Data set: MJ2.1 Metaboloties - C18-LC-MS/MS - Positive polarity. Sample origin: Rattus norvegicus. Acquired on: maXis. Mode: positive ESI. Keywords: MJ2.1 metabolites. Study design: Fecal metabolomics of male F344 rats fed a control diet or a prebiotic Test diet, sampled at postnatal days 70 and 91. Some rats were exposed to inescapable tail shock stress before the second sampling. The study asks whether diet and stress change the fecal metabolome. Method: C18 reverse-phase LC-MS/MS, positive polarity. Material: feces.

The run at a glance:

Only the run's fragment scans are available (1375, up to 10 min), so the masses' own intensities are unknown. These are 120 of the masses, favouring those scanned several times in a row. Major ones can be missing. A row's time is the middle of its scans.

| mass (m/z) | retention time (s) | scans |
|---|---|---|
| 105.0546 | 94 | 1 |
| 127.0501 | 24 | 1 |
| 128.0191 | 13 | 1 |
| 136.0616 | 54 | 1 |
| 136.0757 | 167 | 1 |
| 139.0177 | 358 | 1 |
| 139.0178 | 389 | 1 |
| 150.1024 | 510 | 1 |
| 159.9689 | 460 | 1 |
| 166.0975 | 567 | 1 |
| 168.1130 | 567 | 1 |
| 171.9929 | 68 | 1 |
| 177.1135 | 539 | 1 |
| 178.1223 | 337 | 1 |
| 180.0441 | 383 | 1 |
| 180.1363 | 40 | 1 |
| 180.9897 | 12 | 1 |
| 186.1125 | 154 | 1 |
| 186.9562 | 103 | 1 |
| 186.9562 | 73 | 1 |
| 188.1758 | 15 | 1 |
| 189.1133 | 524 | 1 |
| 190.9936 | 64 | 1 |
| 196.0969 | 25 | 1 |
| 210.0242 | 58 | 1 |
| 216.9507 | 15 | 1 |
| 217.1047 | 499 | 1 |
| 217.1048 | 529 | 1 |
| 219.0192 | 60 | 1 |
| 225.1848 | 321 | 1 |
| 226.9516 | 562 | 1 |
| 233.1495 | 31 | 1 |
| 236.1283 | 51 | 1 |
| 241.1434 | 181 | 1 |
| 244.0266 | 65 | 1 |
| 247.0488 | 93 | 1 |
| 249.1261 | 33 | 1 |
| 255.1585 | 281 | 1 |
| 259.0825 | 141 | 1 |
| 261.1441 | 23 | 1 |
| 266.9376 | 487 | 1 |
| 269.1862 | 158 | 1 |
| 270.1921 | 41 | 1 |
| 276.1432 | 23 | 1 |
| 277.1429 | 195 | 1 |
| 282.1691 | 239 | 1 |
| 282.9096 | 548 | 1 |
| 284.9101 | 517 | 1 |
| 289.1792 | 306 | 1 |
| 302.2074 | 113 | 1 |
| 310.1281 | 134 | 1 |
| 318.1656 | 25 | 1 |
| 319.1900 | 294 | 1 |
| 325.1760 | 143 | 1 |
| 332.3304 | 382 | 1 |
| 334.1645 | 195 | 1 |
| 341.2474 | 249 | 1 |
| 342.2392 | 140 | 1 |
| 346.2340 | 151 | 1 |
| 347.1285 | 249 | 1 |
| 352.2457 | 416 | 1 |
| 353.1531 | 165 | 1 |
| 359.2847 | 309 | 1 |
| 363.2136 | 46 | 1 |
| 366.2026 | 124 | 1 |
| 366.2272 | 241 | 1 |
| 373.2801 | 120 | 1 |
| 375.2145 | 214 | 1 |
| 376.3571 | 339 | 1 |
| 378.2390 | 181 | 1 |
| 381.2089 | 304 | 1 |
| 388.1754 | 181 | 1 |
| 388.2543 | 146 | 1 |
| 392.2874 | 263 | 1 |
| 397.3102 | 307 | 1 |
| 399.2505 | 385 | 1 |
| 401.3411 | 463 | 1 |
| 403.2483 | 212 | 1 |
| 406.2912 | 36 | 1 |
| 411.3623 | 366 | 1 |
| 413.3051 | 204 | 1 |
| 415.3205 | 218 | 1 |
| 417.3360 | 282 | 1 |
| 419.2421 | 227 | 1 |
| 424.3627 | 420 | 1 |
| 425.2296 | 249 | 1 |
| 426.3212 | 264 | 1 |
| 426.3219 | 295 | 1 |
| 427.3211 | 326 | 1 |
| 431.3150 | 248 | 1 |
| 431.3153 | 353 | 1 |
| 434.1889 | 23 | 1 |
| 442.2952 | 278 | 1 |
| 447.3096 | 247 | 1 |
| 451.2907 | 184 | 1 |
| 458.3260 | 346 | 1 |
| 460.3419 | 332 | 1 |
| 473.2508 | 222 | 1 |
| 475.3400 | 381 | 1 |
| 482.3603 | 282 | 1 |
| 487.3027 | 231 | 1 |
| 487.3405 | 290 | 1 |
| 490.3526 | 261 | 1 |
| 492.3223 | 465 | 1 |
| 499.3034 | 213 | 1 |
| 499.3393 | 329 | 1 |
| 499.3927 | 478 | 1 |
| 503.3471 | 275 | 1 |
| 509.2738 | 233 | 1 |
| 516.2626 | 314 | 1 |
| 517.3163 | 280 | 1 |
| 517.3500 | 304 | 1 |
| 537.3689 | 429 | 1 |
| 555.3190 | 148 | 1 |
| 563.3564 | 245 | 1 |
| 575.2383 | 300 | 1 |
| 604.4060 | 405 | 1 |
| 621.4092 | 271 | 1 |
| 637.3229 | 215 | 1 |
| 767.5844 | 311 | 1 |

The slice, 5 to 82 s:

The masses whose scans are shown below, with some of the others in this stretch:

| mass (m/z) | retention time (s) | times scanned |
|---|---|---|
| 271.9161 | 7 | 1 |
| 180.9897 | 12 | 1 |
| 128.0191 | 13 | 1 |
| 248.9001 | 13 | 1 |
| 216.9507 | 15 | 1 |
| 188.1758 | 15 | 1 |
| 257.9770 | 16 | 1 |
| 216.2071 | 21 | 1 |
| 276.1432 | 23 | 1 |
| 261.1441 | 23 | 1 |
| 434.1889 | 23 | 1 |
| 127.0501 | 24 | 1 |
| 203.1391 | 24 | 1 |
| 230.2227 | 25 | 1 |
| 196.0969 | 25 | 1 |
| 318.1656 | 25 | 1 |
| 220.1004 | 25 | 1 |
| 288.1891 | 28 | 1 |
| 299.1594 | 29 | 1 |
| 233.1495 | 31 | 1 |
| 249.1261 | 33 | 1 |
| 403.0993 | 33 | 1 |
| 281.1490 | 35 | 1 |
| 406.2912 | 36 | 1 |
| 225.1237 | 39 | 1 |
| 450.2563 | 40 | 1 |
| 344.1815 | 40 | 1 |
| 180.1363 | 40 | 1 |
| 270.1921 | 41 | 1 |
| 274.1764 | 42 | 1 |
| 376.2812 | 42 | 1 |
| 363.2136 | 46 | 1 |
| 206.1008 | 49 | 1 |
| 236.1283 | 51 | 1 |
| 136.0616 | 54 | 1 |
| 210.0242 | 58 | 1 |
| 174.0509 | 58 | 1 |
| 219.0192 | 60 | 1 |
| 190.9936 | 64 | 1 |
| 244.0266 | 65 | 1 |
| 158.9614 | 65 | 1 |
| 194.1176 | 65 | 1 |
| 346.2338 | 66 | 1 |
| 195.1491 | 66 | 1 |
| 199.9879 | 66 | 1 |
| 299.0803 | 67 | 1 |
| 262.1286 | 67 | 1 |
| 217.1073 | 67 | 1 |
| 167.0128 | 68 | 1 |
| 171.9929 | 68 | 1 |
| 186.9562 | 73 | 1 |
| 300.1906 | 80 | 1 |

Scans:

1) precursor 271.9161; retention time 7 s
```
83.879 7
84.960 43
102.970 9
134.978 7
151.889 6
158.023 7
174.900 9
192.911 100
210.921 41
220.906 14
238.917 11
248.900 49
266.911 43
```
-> Reads as inorganic or metal-containing ion. Estimated probability 0.80.

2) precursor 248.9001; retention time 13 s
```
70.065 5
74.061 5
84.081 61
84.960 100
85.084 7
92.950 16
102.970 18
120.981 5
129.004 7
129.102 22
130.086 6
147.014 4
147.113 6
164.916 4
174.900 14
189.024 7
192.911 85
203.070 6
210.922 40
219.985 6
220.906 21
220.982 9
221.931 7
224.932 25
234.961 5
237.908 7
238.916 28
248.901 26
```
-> Precursor loses CO to 220.906, C2H2O3 to 174.900.

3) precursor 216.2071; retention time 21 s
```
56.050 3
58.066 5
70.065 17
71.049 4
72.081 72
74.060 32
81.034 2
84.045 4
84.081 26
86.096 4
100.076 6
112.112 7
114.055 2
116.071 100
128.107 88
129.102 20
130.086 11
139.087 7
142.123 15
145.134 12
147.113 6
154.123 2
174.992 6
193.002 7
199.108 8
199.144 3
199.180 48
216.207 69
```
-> Ion C11H26N3O+, likely [M+H]+ of C11H25N3O; structure open. Estimated probability 0.90. Class: Carboximidic acids and derivatives.
Chance of each structure for C11H25N3O [M+H]+:
- CCCC(=O)NCCCNCCCCN (in silico), p=11%
- N-[3-(4-aminobutylamino)propyl]-2-methylpropanamide, CC(C)C(=O)NCCCNCCCCN (in silico), p=4%
- something else, p=85%
Peak formulas, by exact mass:
- m/z 58.066 C3H8N+
- m/z 70.065 C4H8N+
- m/z 72.081 C4H10N+
- m/z 74.060 C3H8NO+
- m/z 84.081 C5H10N+
- m/z 100.076 C5H10NO+
- m/z 112.112 C7H14N+
- m/z 128.107 C7H14NO+
- m/z 129.102 C6H13N2O+
- m/z 142.123 C8H16NO+
- m/z 145.134 C7H17N2O+
- m/z 199.180 C11H23N2O+
- m/z 216.207 C11H26N3O+ precursor

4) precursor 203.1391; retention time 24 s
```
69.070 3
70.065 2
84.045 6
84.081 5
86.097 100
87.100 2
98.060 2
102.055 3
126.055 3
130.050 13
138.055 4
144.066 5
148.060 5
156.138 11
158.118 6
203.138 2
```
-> Ion C9H19N2O3+, likely [M+H]+ of C9H18N2O3; structure open. Estimated probability 0.85. Class: Carboxylic acids and derivatives.
Peak formulas, by exact mass:
- m/z 84.045 C4H6NO+
- m/z 84.081 C5H10N+
- m/z 86.097 C5H12N+
- m/z 130.050 C5H8NO3+
- m/z 144.066 C6H10NO3+
- m/z 158.118 C8H16NO2+
- m/z 203.138 C9H19N2O3+ precursor

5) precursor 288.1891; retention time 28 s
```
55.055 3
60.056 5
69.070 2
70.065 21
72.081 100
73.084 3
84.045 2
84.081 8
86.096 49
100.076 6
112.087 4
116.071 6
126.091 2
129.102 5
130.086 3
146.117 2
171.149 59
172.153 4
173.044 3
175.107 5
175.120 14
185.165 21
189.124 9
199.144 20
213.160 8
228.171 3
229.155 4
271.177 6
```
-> By mass alone: 86.096 C5H12N+, 84.081 C5H10N+, 72.081 C4H10N+, 70.065 C4H8N+. Possible markers: 86.096 (leucine or isoleucine immonium), 70.065 (proline immonium).

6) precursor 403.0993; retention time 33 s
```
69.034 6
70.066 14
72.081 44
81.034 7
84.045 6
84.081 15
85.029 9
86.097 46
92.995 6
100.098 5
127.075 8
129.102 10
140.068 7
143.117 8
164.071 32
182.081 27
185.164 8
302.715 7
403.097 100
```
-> By mass alone: 129.102 C6H13N2O+, 127.075 C7H11O2+, 86.097 C5H12N+, 85.029 C4H5O2+, 84.081 C5H10N+, 84.045 C4H6NO+, 81.034 C5H5O+, 72.081 C4H10N+, 70.066 C4H8N+, 69.034 C4H5O+. Possible markers: 86.097 (leucine or isoleucine immonium), 84.081 (lysine or pipecolate immonium), 70.066 (proline immonium).

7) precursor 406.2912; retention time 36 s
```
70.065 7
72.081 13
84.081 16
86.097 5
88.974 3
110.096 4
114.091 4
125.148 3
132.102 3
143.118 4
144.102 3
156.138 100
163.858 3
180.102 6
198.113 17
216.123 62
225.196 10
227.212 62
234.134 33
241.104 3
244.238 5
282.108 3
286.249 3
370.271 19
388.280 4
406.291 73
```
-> Precursor loses 2 H2O to 370.271. By mass alone: 156.138 C9H18NO+, 84.081 C5H10N+, 72.081 C4H10N+, 70.065 C4H8N+. Possible markers: 84.081 (lysine or pipecolate immonium). Tentative formulas, best first: C19H40N3O6+ 0.20.

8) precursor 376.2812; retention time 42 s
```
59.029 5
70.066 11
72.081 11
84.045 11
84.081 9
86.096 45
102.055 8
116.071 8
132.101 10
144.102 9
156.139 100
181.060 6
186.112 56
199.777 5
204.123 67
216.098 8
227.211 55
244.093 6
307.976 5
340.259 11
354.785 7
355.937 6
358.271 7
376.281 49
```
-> Tentative formulas, best first: C18H38N3O5+ 0.57. If right, neutral C18H37N3O5, [M+H]+. Assuming C18H38N3O5+: fragments: 358.271 C18H36N3O4+, 340.259 C18H34N3O3+, 227.211 C13H27N2O+, 204.123 C9H18NO4+, 186.112 C9H16NO3+, 181.060 C8H9N2O3+, 156.139 C9H18NO+, 144.102 C7H14NO2+, 132.101 C6H14NO2+, 116.071 C5H10NO2+, 102.055 C4H8NO2+, 86.096 C5H12N+, 84.081 C5H10N+, 84.045 C4H6NO+, 72.081 C4H10N+, 70.066 C4H8N+.

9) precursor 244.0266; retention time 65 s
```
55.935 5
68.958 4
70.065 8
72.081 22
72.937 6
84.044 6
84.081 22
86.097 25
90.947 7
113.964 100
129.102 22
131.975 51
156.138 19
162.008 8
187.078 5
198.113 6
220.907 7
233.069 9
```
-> Reads as inorganic or metal-containing ion. Estimated probability 0.80.

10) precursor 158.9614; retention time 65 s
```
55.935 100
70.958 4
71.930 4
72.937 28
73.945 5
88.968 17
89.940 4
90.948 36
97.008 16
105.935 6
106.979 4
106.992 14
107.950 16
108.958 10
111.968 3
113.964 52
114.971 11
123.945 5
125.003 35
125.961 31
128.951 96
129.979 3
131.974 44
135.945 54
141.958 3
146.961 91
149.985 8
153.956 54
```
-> Reads as salt cluster ion. Estimated probability 0.80.

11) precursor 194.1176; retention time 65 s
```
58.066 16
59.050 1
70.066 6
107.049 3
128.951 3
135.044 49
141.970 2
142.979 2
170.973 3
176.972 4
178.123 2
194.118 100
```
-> Tentatively (4-carboxyphenyl)methyl-trimethylazanium, C[N+](C)(C)Cc1ccc(C(=O)O)cc1 (C11H16NO2, [M]+). Estimated probability 0.55.
Chance of each structure for C11H16NO2 [M]+:
- (4-carboxyphenyl)methyl-trimethylazanium, C[N+](C)(C)Cc1ccc(C(=O)O)cc1, p=55%
- (3-carboxyphenyl)methyl-trimethylazanium, C[N+](C)(C)Cc1cccc(C(=O)O)c1, p=6%
- something else, p=39%
Peak formulas, by exact mass:
- m/z 58.066 C3H8N+
- m/z 70.066 C4H8N+
- m/z 107.049 C7H7O+
- m/z 135.044 C8H7O2+
- m/z 194.118 C11H16NO2+ precursor

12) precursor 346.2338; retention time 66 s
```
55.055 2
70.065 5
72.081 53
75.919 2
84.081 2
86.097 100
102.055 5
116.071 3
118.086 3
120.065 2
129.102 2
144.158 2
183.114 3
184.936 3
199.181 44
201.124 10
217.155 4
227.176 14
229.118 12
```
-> [M+H]+ of C16H31N3O5; a weak lead is Leu-Thr-Ile, CCC(C)C(NC(=O)C(NC(=O)C(N)CC(C)C)C(C)O)C(=O)O or something close to it. Estimated probability 0.51.
Peak formulas, by exact mass:
- m/z 70.065 C4H8N+
- m/z 72.081 C4H10N+
- m/z 86.097 C5H12N+
- m/z 102.055 C4H8NO2+
- m/z 199.181 C11H23N2O+
- m/z 201.124 C9H17N2O3+
- m/z 217.155 C10H21N2O3+
- m/z 227.176 C12H23N2O2+
- m/z 229.118 C10H17N2O4+

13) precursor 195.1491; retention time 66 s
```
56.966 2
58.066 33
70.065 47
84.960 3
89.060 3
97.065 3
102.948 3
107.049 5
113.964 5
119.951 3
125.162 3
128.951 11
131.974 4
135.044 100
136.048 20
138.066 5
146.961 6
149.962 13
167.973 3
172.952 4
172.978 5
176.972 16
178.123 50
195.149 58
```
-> Ion formula probably C11H19N2O+.

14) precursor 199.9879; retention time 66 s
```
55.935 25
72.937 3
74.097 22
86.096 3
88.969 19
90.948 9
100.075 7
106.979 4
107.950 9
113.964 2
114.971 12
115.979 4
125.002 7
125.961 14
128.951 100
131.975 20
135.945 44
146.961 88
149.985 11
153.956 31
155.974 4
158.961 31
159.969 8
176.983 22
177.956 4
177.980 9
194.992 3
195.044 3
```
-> Reads as inorganic or metal-containing ion. Estimated probability 0.80.

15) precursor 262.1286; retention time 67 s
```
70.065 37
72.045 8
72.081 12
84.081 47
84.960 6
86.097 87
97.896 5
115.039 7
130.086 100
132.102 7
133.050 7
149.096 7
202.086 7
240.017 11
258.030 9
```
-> Ion formula probably C11H20NO6+. Estimated probability 0.51.
Peak formulas, by exact mass:
- m/z 70.065 C4H8N+
- m/z 72.045 C3H6NO+
- m/z 72.081 C4H10N+
- m/z 84.081 C5H10N+
- m/z 86.097 C5H12N+
- m/z 115.039 C5H7O3+
- m/z 130.086 C6H12NO2+
- m/z 132.102 C6H14NO2+
- m/z 133.050 C5H9O4+
- m/z 149.096 C10H13O+

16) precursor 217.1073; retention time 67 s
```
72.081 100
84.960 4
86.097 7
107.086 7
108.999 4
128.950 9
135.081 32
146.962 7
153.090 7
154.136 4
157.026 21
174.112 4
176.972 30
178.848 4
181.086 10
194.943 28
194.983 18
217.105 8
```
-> Ion formula probably C10H17O5+. The call may need more than this one scan. Much of the strong signal is not assigned to this ion.

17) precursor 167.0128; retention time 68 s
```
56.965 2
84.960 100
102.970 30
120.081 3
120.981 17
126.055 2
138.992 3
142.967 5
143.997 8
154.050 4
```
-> Reads as inorganic or metal-containing ion. Estimated probability 0.80.

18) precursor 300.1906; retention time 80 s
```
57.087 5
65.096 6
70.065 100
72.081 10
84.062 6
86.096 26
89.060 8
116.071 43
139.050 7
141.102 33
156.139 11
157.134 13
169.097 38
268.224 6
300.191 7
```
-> Ion C14H26N3O4+, likely [M+H]+ of C14H25N3O4; structure open. Estimated probability 0.97. Class: Carboxylic acids and derivatives.
Chance of each structure for C14H25N3O4 [M+H]+:
- Ala-Ile-Pro, CCC(C)C(NC(=O)C(C)N)C(=O)N1CCCC1C(=O)O, p=21%
- Ala-Leu-Pro, CC(C)CC(NC(=O)C(C)N)C(=O)N1CCCC1C(=O)O, p=7%
- something else, p=72%
Peak formulas, by exact mass:
- m/z 70.065 C4H8N+
- m/z 72.081 C4H10N+
- m/z 86.096 C5H12N+
- m/z 116.071 C5H10NO2+
- m/z 139.050 C6H7N2O2+
- m/z 141.102 C7H13N2O+
- m/z 156.139 C9H18NO+
- m/z 157.134 C8H17N2O+
- m/z 169.097 C8H13N2O2+
- m/z 300.191 C14H26N3O4+ precursor

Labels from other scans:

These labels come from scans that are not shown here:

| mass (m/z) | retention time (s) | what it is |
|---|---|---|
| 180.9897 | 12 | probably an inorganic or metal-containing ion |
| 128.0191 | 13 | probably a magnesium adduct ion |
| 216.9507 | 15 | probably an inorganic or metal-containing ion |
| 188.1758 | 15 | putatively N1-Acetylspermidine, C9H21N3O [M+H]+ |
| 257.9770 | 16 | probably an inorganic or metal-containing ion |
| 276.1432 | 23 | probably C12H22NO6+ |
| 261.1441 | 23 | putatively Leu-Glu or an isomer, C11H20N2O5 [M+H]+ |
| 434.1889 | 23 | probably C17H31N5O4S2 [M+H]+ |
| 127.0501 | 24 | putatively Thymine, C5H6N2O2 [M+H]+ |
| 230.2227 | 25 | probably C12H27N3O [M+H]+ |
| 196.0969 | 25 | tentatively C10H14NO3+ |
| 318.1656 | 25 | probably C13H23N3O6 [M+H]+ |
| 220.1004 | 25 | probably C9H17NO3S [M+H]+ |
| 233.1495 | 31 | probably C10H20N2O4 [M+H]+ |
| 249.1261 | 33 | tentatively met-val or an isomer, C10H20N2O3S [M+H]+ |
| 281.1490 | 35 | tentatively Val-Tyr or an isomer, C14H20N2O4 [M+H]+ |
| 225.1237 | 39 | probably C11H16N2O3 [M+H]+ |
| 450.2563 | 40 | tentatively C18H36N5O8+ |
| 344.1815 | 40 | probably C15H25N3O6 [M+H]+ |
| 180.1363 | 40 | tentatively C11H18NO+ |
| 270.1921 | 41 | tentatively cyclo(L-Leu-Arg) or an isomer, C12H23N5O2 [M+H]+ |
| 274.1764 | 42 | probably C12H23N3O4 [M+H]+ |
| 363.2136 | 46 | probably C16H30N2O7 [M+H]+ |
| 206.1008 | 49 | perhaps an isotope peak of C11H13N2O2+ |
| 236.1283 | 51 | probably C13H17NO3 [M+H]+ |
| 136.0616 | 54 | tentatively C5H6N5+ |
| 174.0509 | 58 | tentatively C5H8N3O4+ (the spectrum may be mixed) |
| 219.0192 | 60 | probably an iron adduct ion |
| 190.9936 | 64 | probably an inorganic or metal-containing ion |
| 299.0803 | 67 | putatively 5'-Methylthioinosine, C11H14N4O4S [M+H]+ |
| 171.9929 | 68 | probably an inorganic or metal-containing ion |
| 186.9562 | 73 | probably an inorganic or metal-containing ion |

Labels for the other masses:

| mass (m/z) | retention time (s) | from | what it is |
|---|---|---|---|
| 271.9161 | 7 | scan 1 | probably an inorganic or metal-containing ion |
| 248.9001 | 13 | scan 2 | unassigned |
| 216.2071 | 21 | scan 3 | probably C11H25N3O [M+H]+ |
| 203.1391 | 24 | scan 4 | probably C9H18N2O3 [M+H]+ |
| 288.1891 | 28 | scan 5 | unassigned |
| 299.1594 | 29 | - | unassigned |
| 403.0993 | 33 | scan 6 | unassigned |
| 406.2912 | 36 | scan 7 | unassigned |
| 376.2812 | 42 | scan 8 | unassigned |
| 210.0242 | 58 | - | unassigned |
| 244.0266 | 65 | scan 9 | probably an inorganic or metal-containing ion |
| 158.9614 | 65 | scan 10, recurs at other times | probably a salt cluster ion (perhaps background, or a peak's tail) |
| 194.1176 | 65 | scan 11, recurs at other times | tentatively (4-carboxyphenyl)methyl-trimethylazanium, C11H16NO2 [M]+, usually a lab contaminant (perhaps background, or a peak's tail) |
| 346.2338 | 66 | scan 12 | tentatively Leu-Thr-Ile or an isomer, C16H31N3O5 [M+H]+ |
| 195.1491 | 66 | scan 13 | tentatively C11H19N2O+ |
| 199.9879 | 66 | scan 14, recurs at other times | probably an inorganic or metal-containing ion (perhaps background, or a peak's tail) |
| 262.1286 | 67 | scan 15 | tentatively C11H20NO6+ |
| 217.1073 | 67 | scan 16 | tentatively C10H17O5+ (the spectrum may be mixed) |
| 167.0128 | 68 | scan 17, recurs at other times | probably an inorganic or metal-containing ion (perhaps background, or a peak's tail) |
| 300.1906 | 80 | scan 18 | probably C14H25N3O4 [M+H]+ |